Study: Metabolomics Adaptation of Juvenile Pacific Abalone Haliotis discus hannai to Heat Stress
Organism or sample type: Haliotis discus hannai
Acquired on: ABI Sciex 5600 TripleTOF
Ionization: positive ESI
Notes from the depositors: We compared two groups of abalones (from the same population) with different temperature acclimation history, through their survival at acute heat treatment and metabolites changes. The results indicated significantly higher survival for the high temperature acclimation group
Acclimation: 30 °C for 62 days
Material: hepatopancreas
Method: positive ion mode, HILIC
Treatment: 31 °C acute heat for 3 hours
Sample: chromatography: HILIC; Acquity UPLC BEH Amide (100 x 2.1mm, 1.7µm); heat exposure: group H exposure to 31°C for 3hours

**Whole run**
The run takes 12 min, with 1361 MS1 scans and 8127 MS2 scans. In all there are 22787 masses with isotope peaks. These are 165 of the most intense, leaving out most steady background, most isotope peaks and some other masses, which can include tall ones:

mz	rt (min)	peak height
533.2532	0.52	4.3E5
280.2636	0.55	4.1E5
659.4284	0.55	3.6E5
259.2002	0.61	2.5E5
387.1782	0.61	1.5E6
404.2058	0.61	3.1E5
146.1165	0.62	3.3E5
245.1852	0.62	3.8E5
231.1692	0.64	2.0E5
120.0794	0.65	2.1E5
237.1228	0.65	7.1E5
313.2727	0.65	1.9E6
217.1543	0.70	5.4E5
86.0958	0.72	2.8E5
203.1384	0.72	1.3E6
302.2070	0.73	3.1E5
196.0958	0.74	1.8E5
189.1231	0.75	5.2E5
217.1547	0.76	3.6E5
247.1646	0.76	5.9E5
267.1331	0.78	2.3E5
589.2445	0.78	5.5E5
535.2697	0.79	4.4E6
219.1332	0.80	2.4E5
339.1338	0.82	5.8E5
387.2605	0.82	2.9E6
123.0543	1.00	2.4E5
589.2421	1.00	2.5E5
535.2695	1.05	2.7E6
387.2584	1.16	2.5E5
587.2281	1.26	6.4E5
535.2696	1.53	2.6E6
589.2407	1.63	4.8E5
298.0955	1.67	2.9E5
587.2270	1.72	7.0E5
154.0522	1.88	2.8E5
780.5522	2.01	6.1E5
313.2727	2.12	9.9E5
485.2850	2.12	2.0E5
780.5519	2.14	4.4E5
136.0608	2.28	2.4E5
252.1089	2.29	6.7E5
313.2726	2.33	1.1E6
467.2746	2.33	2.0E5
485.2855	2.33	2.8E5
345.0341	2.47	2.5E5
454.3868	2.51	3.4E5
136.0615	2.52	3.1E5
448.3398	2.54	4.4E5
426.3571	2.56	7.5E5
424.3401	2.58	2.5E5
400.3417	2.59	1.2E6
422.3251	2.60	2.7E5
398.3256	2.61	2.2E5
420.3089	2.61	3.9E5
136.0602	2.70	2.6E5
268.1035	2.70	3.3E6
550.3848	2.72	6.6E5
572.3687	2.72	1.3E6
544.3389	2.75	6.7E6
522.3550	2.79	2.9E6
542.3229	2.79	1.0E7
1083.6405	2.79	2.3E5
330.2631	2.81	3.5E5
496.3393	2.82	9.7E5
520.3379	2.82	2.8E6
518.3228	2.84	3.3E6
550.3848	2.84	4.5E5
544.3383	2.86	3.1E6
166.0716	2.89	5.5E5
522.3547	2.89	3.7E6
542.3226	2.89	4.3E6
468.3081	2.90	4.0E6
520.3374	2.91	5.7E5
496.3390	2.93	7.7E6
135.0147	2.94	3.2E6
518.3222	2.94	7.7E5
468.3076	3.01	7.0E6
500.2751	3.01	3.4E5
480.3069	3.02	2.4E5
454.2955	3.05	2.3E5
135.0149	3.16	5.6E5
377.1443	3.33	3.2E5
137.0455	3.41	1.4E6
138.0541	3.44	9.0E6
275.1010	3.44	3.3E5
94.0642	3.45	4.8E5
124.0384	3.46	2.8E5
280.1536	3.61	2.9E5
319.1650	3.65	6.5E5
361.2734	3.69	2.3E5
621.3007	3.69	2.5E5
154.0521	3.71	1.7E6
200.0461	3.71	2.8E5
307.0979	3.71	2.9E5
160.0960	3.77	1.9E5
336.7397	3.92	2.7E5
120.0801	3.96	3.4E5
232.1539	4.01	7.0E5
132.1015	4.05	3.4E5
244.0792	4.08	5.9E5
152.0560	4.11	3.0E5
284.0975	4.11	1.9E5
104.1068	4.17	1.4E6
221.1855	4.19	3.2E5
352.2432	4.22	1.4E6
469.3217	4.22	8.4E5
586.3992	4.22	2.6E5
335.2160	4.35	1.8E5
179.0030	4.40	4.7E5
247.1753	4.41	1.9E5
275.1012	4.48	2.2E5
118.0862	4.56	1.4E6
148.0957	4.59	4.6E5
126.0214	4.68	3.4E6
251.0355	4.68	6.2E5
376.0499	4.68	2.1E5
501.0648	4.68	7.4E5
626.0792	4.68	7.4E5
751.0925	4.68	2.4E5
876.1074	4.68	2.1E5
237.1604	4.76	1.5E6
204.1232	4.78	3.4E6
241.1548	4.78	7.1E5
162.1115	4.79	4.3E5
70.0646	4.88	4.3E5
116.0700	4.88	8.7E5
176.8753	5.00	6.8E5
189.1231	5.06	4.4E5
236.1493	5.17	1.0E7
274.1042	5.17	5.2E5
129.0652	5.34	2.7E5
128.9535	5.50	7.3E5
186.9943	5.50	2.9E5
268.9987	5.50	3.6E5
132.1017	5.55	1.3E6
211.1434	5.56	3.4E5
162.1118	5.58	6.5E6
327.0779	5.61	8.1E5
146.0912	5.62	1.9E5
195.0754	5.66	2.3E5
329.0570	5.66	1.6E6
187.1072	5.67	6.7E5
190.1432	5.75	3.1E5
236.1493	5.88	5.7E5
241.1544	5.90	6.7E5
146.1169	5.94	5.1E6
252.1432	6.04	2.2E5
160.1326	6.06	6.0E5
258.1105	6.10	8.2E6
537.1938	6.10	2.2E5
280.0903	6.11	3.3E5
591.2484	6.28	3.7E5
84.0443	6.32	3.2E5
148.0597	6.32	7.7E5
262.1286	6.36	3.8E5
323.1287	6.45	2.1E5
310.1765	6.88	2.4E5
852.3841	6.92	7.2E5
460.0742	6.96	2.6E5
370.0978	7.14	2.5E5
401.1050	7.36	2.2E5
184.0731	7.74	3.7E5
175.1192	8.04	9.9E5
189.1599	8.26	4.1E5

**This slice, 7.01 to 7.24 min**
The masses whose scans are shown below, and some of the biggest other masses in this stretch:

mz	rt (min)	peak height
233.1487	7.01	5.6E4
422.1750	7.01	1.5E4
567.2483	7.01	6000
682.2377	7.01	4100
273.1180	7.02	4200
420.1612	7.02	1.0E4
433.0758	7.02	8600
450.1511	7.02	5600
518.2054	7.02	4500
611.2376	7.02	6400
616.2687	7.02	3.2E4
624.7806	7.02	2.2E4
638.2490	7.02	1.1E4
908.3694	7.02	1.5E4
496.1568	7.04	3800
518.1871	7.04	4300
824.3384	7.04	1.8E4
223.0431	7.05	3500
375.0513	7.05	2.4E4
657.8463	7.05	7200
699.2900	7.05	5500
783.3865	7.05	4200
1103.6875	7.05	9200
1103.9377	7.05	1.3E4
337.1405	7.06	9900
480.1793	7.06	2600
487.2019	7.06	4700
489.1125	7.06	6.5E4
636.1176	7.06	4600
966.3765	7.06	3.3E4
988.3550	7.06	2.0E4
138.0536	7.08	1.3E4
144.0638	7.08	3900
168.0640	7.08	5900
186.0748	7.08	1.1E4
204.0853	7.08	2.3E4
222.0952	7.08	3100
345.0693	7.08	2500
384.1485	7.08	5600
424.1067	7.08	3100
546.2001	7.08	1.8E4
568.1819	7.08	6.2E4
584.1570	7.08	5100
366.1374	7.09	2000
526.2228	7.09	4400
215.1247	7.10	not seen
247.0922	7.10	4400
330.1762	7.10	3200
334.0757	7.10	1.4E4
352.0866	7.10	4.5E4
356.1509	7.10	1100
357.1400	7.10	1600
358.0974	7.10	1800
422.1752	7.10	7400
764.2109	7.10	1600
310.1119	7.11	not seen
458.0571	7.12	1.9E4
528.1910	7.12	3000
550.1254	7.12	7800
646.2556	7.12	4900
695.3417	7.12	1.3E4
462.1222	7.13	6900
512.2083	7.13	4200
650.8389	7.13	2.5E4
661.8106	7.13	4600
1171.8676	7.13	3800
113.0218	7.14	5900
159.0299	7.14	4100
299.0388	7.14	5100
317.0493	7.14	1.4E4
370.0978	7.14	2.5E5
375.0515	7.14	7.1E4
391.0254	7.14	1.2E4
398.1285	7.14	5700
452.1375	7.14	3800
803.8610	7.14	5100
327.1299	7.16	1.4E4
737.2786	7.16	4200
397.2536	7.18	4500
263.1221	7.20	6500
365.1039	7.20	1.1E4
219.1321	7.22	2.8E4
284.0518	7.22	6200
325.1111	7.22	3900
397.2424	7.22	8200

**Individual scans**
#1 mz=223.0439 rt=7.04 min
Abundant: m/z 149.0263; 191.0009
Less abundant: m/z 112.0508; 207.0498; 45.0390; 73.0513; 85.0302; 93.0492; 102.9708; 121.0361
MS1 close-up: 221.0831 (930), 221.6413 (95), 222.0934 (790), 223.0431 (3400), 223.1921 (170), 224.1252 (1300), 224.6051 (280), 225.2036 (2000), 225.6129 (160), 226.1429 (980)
Low-mass fragments fit 85.0302 C4H5O2+.

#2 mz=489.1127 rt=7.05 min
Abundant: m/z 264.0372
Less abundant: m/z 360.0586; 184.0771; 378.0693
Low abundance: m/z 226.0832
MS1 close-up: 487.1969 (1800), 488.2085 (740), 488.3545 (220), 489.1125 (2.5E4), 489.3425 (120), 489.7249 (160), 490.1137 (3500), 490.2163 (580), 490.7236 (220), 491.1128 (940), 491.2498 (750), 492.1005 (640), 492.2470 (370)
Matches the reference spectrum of Citicoline. Formula C14H26N4O11P2, ion [M+H]+, structure C[N+](C)(C)CCOP(=O)([O-])OP(=O)(O)OCC1OC(n2ccc(N)nc2=O)C(O)C1O.

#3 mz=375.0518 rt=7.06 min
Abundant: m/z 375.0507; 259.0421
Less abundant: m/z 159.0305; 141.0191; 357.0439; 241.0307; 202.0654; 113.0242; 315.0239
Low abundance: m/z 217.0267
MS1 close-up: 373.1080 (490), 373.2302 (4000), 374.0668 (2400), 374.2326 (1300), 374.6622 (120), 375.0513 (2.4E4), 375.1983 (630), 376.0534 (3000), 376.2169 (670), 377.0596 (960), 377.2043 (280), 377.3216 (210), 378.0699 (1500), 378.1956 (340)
Precursor loses H2O to 357.0439.

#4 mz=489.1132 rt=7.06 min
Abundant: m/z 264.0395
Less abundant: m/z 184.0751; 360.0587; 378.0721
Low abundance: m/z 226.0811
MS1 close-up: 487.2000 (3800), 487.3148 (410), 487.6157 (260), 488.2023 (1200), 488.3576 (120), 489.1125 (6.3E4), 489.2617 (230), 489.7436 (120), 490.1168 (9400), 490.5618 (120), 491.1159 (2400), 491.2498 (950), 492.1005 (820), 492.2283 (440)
C14H26N4O11P2, seen as [M+H]+. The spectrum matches Citicoline, C[N+](C)(C)CCOP(=O)([O-])OP(=O)(O)OCC1OC(n2ccc(N)nc2=O)C(O)C1O (MSI level 2). No standard was run, so an isomer is possible.

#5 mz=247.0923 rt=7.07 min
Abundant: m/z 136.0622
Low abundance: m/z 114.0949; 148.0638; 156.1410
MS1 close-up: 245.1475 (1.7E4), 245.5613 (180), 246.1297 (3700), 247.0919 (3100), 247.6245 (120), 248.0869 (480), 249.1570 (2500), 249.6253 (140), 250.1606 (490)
Ion formula probably C10H11N6O2+.

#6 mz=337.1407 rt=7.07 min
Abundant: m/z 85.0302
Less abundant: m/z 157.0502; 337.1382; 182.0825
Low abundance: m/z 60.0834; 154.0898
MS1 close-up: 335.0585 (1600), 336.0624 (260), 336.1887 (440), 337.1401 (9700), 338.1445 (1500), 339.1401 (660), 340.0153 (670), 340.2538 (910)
C13H25N2O6S+; most likely C13H24N2O6S as [M+H]+. No structure assigned.
Possible structures for C13H24N2O6S [M+H]+ (probability): 0.14 C[N+](C)(C)CC(CC(=O)[O-])OC(=O)CCSCC(N)C(=O)O (in silico) | 0.86 something else

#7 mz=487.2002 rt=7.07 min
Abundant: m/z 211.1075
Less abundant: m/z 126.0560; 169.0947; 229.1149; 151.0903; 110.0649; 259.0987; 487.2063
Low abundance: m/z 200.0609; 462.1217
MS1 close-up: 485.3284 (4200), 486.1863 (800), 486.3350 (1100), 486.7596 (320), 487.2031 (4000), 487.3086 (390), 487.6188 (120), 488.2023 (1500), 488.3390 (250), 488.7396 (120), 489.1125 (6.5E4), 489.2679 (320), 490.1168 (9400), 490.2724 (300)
Ranked ion formulas (unconfirmed): C24H31N4O5S+, score 0.15.

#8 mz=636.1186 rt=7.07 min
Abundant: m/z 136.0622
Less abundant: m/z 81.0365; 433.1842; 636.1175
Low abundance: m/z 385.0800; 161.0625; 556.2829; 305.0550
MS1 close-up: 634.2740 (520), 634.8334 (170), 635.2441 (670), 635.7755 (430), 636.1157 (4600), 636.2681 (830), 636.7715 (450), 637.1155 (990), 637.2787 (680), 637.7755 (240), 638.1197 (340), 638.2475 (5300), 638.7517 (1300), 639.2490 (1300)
Ion formula probably C20H28N7O13P2+.
Possible structures for C20H27N7O13P2 [M+H]+ (probability): 0.38 Cc1cn(C2CC(O)C(COP(=O)(O)OC3CC(n4cnc5c(N)ncnc54)OC3COP(=O)(O)O)O2)c(=O)[nH]c1=O | 0.05 Cc1cn(C2CC(OP(=O)(O)OCC3OC(n4cnc5c(N)ncnc54)CC3O)C(COP(=O)(O)O)O2)c(=O)[nH]c1=O | 0.03 Cc1cn(C2CC(OP(=O)(O)O)C(COP(=O)(O)OC3CC(n4cnc5c(N)ncnc54)OC3CO)O2)c(=O)[nH]c1=O | 0.54 something else

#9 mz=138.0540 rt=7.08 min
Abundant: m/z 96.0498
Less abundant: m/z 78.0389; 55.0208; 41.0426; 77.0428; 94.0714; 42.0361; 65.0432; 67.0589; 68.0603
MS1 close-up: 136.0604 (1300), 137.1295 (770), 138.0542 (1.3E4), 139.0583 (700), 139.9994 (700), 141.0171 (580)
Ion formula probably C7H8NO2+. Much of the strong signal is not assigned to this ion.

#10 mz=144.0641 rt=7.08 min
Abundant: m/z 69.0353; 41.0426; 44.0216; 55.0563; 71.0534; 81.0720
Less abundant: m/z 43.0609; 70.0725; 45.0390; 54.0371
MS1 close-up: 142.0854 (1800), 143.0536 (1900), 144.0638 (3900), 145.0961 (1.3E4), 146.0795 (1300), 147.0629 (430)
Ion formula probably C6H10NO3+. Much of the strong signal is not assigned to this ion.

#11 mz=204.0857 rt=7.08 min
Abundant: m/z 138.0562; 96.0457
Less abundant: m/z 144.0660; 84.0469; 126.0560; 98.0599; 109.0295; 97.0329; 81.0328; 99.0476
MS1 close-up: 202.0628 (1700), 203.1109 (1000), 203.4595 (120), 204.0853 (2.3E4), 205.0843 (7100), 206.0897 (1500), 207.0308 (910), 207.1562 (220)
Ion formula C8H14NO5+; adduct and structure open. This ion alone may not settle the call.

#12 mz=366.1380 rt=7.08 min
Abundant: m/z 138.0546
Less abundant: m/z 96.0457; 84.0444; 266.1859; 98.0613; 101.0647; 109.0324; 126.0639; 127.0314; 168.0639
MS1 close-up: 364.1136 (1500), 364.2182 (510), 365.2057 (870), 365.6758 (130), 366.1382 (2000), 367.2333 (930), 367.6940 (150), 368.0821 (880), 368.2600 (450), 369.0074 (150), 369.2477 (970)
C14H24NO10+; most likely C14H23NO10 as [M+H]+. No structure assigned. Likely class: Organooxygen compounds.

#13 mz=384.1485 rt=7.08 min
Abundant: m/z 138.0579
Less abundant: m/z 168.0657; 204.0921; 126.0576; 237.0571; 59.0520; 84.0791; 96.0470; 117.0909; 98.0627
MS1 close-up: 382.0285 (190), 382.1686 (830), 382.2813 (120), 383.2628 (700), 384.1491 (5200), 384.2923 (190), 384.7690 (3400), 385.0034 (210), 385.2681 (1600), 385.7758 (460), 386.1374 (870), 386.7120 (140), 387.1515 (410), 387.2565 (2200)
C14H26NO11+; most likely C14H25NO11 as [M+H]+. No structure assigned. Much of the strong signal is not assigned to this ion.

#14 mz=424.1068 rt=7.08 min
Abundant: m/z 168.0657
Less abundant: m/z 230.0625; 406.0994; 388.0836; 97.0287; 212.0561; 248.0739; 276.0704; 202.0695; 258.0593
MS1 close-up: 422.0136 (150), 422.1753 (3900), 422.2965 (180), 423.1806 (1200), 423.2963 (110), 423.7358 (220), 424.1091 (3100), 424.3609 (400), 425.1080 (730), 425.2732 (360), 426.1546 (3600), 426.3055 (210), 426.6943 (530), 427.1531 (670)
Level 4: C15H13F3N9O3+.

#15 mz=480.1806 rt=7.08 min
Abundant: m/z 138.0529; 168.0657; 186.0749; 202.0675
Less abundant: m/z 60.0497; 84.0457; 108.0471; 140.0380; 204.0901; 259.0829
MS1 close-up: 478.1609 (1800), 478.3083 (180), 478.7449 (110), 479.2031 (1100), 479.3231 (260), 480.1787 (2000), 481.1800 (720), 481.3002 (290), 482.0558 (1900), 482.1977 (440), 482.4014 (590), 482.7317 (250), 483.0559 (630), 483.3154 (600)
Low-mass fragments fit 84.0457 C4H6NO+. Often a marker: 84.0457 (glutamate or glutamine fragment); isomers are possible.

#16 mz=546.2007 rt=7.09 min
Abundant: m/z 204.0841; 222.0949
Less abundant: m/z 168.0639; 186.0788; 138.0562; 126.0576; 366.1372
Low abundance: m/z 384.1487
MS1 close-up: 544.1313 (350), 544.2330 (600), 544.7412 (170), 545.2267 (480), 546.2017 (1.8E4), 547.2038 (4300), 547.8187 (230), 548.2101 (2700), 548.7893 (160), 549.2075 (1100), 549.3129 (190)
Tentatively beta-Galp-(1->4)-Glcp-(1->3)-GalpNAc, CC(=O)NC1C(O)OC(CO)C(O)C1OC1OC(CO)C(OC2OC(CO)C(O)C(O)C2O)C(O)C1O or a related isomer (C20H35NO16, [M+H]+). Likely class: Organooxygen compounds.

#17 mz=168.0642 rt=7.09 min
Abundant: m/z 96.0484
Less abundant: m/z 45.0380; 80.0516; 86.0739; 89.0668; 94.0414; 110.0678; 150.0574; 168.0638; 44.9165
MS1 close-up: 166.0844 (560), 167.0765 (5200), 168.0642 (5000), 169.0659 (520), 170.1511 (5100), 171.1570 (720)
Ion formula C8H10NO3+; adduct and structure open. This ion alone may not settle the call. Much of the strong signal is not assigned to this ion.

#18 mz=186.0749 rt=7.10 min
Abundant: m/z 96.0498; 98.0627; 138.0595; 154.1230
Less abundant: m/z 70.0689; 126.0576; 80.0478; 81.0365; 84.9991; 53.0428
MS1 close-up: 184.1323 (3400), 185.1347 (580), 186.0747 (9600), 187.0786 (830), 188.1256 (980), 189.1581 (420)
Ion formula C8H12NO4+; adduct and structure open. Much of the strong signal is not assigned to this ion.

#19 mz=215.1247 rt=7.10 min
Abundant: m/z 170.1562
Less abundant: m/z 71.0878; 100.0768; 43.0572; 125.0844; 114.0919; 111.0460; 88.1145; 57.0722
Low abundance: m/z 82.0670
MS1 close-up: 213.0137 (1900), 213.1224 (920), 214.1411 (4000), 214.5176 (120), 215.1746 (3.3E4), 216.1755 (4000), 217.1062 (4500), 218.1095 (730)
Low-mass fragments fit 82.0670 C5H8N+.

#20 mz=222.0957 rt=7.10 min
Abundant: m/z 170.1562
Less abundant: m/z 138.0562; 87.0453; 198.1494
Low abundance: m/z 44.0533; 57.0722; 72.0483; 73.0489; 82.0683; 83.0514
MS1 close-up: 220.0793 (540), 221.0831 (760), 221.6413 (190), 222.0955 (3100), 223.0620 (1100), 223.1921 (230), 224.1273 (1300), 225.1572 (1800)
Elutes with scan 16, whose fragments include this mass, so it may be a piece broken off in the ion source. Without that clue: Ion formula probably C8H16NO6+. This spectrum alone may not be enough to confirm it. Much of the strong signal is not assigned to this ion.

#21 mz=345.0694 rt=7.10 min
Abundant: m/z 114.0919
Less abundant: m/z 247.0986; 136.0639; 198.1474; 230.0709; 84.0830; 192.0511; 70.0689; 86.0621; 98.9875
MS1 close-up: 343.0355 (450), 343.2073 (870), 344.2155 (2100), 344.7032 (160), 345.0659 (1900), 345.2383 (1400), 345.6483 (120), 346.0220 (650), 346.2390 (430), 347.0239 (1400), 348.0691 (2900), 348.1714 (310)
Low-mass fragments fit 86.0621 C4H8NO+, 84.0830 C5H10N+. Often a marker: 84.0830 (lysine or pipecolate immonium); isomers are possible.

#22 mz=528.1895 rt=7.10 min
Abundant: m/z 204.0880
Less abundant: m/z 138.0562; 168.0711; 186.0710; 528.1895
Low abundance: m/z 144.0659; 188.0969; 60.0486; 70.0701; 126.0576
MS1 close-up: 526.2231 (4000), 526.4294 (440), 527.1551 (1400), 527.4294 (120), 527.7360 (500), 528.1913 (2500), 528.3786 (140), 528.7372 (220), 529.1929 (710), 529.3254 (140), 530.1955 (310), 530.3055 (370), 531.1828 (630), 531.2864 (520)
Precursor loses C12H20O10 to 204.0880. C20H34NO15+; most likely C20H33NO15 as [M+H]+. No structure assigned.

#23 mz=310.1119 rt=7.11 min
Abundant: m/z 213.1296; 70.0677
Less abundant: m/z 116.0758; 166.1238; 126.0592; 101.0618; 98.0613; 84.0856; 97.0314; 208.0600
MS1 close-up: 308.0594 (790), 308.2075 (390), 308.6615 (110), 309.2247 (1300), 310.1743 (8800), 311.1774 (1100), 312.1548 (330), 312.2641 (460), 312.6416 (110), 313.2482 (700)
Low-mass fragments fit 101.0618 C5H9O2+.

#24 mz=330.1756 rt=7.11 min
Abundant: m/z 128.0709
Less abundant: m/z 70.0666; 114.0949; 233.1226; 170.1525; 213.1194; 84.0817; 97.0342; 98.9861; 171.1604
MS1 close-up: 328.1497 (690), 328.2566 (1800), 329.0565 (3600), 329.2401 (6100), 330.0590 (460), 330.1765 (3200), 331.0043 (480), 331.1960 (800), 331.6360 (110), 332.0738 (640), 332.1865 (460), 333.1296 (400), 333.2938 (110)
Low-mass fragments fit 171.1604 C8H19N4+, 84.0817 C5H10N+, 70.0666 C4H8N+. Often a marker: 70.0666 (proline immonium); isomers are possible.

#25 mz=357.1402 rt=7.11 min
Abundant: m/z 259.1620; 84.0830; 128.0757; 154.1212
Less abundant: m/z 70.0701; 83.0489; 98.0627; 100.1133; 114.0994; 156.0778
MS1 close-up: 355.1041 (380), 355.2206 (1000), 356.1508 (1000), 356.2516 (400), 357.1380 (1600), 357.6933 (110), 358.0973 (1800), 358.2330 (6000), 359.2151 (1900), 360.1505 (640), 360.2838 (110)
Low-mass fragments fit 100.1133 C6H14N+, 84.0830 C5H10N+. Often a marker: 84.0830 (lysine or pipecolate immonium); isomers are possible.

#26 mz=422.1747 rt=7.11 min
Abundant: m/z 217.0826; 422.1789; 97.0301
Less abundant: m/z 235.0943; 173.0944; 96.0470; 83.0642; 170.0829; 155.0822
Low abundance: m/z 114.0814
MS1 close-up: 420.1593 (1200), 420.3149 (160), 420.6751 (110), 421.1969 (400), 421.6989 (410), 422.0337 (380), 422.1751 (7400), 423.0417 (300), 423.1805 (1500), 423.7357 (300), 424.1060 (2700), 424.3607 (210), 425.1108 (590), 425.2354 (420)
Not annotated.

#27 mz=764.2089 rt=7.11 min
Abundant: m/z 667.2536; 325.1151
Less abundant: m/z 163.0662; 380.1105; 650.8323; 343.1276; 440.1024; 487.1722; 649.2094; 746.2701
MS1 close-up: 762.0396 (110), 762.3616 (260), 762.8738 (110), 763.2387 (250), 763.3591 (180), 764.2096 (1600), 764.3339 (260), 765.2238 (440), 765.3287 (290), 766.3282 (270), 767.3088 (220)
Ion formula probably C24H46NO24S+.

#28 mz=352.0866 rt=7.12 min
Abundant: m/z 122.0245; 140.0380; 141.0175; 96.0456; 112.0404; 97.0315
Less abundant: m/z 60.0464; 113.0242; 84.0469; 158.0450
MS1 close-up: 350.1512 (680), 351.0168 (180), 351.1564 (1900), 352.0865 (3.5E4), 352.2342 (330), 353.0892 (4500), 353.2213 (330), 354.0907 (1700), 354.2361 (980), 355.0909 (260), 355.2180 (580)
Ion formula C12H18NO11+; adduct and structure open. This ion alone may not settle the call.

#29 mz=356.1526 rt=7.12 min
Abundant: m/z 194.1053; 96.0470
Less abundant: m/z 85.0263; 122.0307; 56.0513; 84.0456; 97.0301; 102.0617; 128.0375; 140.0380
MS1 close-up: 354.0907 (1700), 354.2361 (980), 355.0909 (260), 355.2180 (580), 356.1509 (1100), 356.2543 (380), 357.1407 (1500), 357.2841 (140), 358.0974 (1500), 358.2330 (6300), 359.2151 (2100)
Precursor loses C6H10O5 to 194.1053. Low-mass fragments fit 84.0456 C4H6NO+, 56.0513 C3H6N+. Often a marker: 84.0456 (glutamate or glutamine fragment); isomers are possible.

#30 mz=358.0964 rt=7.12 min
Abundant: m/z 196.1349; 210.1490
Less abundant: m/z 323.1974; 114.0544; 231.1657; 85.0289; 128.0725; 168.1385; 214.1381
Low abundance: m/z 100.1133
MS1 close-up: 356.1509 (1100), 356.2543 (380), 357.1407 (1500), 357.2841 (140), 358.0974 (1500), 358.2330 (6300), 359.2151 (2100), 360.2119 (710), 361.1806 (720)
Low-mass fragments fit 100.1133 C6H14N+. The spectrum may be mixed.

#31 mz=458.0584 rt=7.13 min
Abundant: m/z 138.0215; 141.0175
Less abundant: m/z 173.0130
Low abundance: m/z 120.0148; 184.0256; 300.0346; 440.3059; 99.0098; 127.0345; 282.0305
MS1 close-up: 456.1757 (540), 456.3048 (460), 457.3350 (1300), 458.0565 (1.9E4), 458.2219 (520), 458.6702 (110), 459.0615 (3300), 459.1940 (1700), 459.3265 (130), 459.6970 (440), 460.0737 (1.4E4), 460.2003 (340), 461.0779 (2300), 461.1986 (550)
Low-mass fragments fit 99.0098 C4H3O3+. Ranked ion formulas (unconfirmed): C16H17N3O11P+, score 0.18.

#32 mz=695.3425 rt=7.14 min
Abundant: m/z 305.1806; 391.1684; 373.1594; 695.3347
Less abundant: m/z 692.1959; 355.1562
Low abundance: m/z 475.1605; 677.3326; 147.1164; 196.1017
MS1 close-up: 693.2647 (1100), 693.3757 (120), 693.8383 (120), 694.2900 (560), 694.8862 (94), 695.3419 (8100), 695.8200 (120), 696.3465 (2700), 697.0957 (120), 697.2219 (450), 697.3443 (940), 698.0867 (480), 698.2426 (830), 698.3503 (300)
Ranked ion formulas (unconfirmed): C40H47N4O7+, score 0.09.

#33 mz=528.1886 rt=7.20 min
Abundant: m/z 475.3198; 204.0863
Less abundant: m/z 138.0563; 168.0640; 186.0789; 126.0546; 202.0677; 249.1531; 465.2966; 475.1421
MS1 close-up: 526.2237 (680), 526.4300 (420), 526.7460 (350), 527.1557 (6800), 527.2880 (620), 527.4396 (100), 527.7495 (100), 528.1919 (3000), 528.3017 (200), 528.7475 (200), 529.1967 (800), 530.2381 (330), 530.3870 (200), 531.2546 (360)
Precursor loses C12H20O10 to 204.0863. Ion formula C20H34NO15+; adduct and structure open.

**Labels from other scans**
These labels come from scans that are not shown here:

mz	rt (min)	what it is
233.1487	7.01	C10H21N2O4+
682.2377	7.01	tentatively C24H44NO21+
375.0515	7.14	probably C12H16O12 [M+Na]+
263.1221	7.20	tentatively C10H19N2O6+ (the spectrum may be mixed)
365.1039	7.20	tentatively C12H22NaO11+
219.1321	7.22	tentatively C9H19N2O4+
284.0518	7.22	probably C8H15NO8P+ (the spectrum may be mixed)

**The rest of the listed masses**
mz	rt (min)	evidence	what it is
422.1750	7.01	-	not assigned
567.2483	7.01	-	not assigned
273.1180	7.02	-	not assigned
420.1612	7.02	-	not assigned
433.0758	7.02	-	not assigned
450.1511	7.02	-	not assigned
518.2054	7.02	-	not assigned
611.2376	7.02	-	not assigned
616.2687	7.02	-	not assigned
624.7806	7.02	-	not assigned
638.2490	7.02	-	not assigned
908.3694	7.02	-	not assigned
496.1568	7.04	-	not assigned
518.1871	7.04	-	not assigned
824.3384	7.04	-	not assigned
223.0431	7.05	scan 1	not assigned
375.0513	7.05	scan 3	not assigned
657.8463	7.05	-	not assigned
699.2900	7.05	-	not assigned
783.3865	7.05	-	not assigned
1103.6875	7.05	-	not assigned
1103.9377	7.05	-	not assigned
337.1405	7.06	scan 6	probably C13H24N2O6S [M+H]+
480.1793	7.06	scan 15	not assigned
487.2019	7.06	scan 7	not assigned
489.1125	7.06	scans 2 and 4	putatively Citicoline, C14H26N4O11P2 [M+H]+
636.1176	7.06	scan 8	tentatively C20H28N7O13P2+
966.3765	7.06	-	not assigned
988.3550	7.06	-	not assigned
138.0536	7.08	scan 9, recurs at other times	tentatively C7H8NO2+ (the spectrum may be mixed) (perhaps background, or a peak's tail)
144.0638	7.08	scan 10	tentatively C6H10NO3+ (the spectrum may be mixed)
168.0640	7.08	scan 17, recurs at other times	probably C8H10NO3+ (the spectrum may be mixed) (perhaps background, or a peak's tail)
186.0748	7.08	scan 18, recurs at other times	probably C8H12NO4+ (the spectrum may be mixed) (perhaps background, or a peak's tail)
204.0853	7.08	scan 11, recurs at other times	probably C8H14NO5+ (perhaps background, or a peak's tail)
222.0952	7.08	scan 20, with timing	C8H16NO6+, probably an in-source fragment of the molecule that gives 546.2001 (tentatively beta-Galp-(1->4)-Glcp-(1->3)-GalpNAc or an isomer)
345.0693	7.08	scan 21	not assigned
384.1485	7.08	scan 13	probably C14H25NO11 [M+H]+ (the spectrum may be mixed)
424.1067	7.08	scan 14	C15H13F3N9O3+
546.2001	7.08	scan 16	tentatively beta-Galp-(1->4)-Glcp-(1->3)-GalpNAc or an isomer, C20H35NO16 [M+H]+
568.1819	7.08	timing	probably [M+Na]+ of the molecule that gives 546.2001 (tentatively beta-Galp-(1->4)-Glcp-(1->3)-GalpNAc or an isomer)
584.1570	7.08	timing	probably [M+K]+ of the molecule that gives 546.2001 (tentatively beta-Galp-(1->4)-Glcp-(1->3)-GalpNAc or an isomer)
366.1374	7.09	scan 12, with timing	C14H24NO10+, probably an in-source fragment of the molecule that gives 546.2001 (tentatively beta-Galp-(1->4)-Glcp-(1->3)-GalpNAc or an isomer)
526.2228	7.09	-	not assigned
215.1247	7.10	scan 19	not assigned
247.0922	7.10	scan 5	tentatively C10H11N6O2+
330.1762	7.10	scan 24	not assigned
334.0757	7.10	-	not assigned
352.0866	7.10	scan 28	probably C12H18NO11+
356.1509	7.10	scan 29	not assigned
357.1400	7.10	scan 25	not assigned
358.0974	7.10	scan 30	not assigned
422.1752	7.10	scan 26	not assigned
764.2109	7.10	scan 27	tentatively C24H46NO24S+
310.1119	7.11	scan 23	not assigned
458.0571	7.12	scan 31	not assigned
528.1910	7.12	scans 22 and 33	probably C20H33NO15 [M+H]+
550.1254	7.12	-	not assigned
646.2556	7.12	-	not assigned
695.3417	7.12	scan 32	not assigned
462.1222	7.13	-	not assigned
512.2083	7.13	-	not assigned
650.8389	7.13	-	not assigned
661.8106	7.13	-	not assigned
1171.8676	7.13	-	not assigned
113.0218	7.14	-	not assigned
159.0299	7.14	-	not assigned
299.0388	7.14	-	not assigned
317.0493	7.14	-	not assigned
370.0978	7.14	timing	probably [M+NH4]+ of the molecule that gives 375.0515 (C12H16O12)
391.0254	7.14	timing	probably [M+K]+ of the molecule that gives 375.0515 (C12H16O12)
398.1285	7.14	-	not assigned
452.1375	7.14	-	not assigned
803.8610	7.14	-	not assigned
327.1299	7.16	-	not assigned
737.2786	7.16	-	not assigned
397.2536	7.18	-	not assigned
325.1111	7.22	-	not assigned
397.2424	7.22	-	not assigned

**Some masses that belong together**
- At 7.08 min, 5 masses probably come from one molecule, tentatively beta-Galp-(1->4)-Glcp-(1->3)-GalpNAc or an isomer (C20H35NO16): 546.2001 [M+H]+, 568.1819 [M+Na]+, 584.1570 [M+K]+, 222.0952 fragment and 366.1374 fragment.
- At 7.14 min, 3 masses probably come from one molecule, C12H16O12: 375.0515 [M+Na]+, 370.0978 [M+NH4]+ and 391.0254 [M+K]+.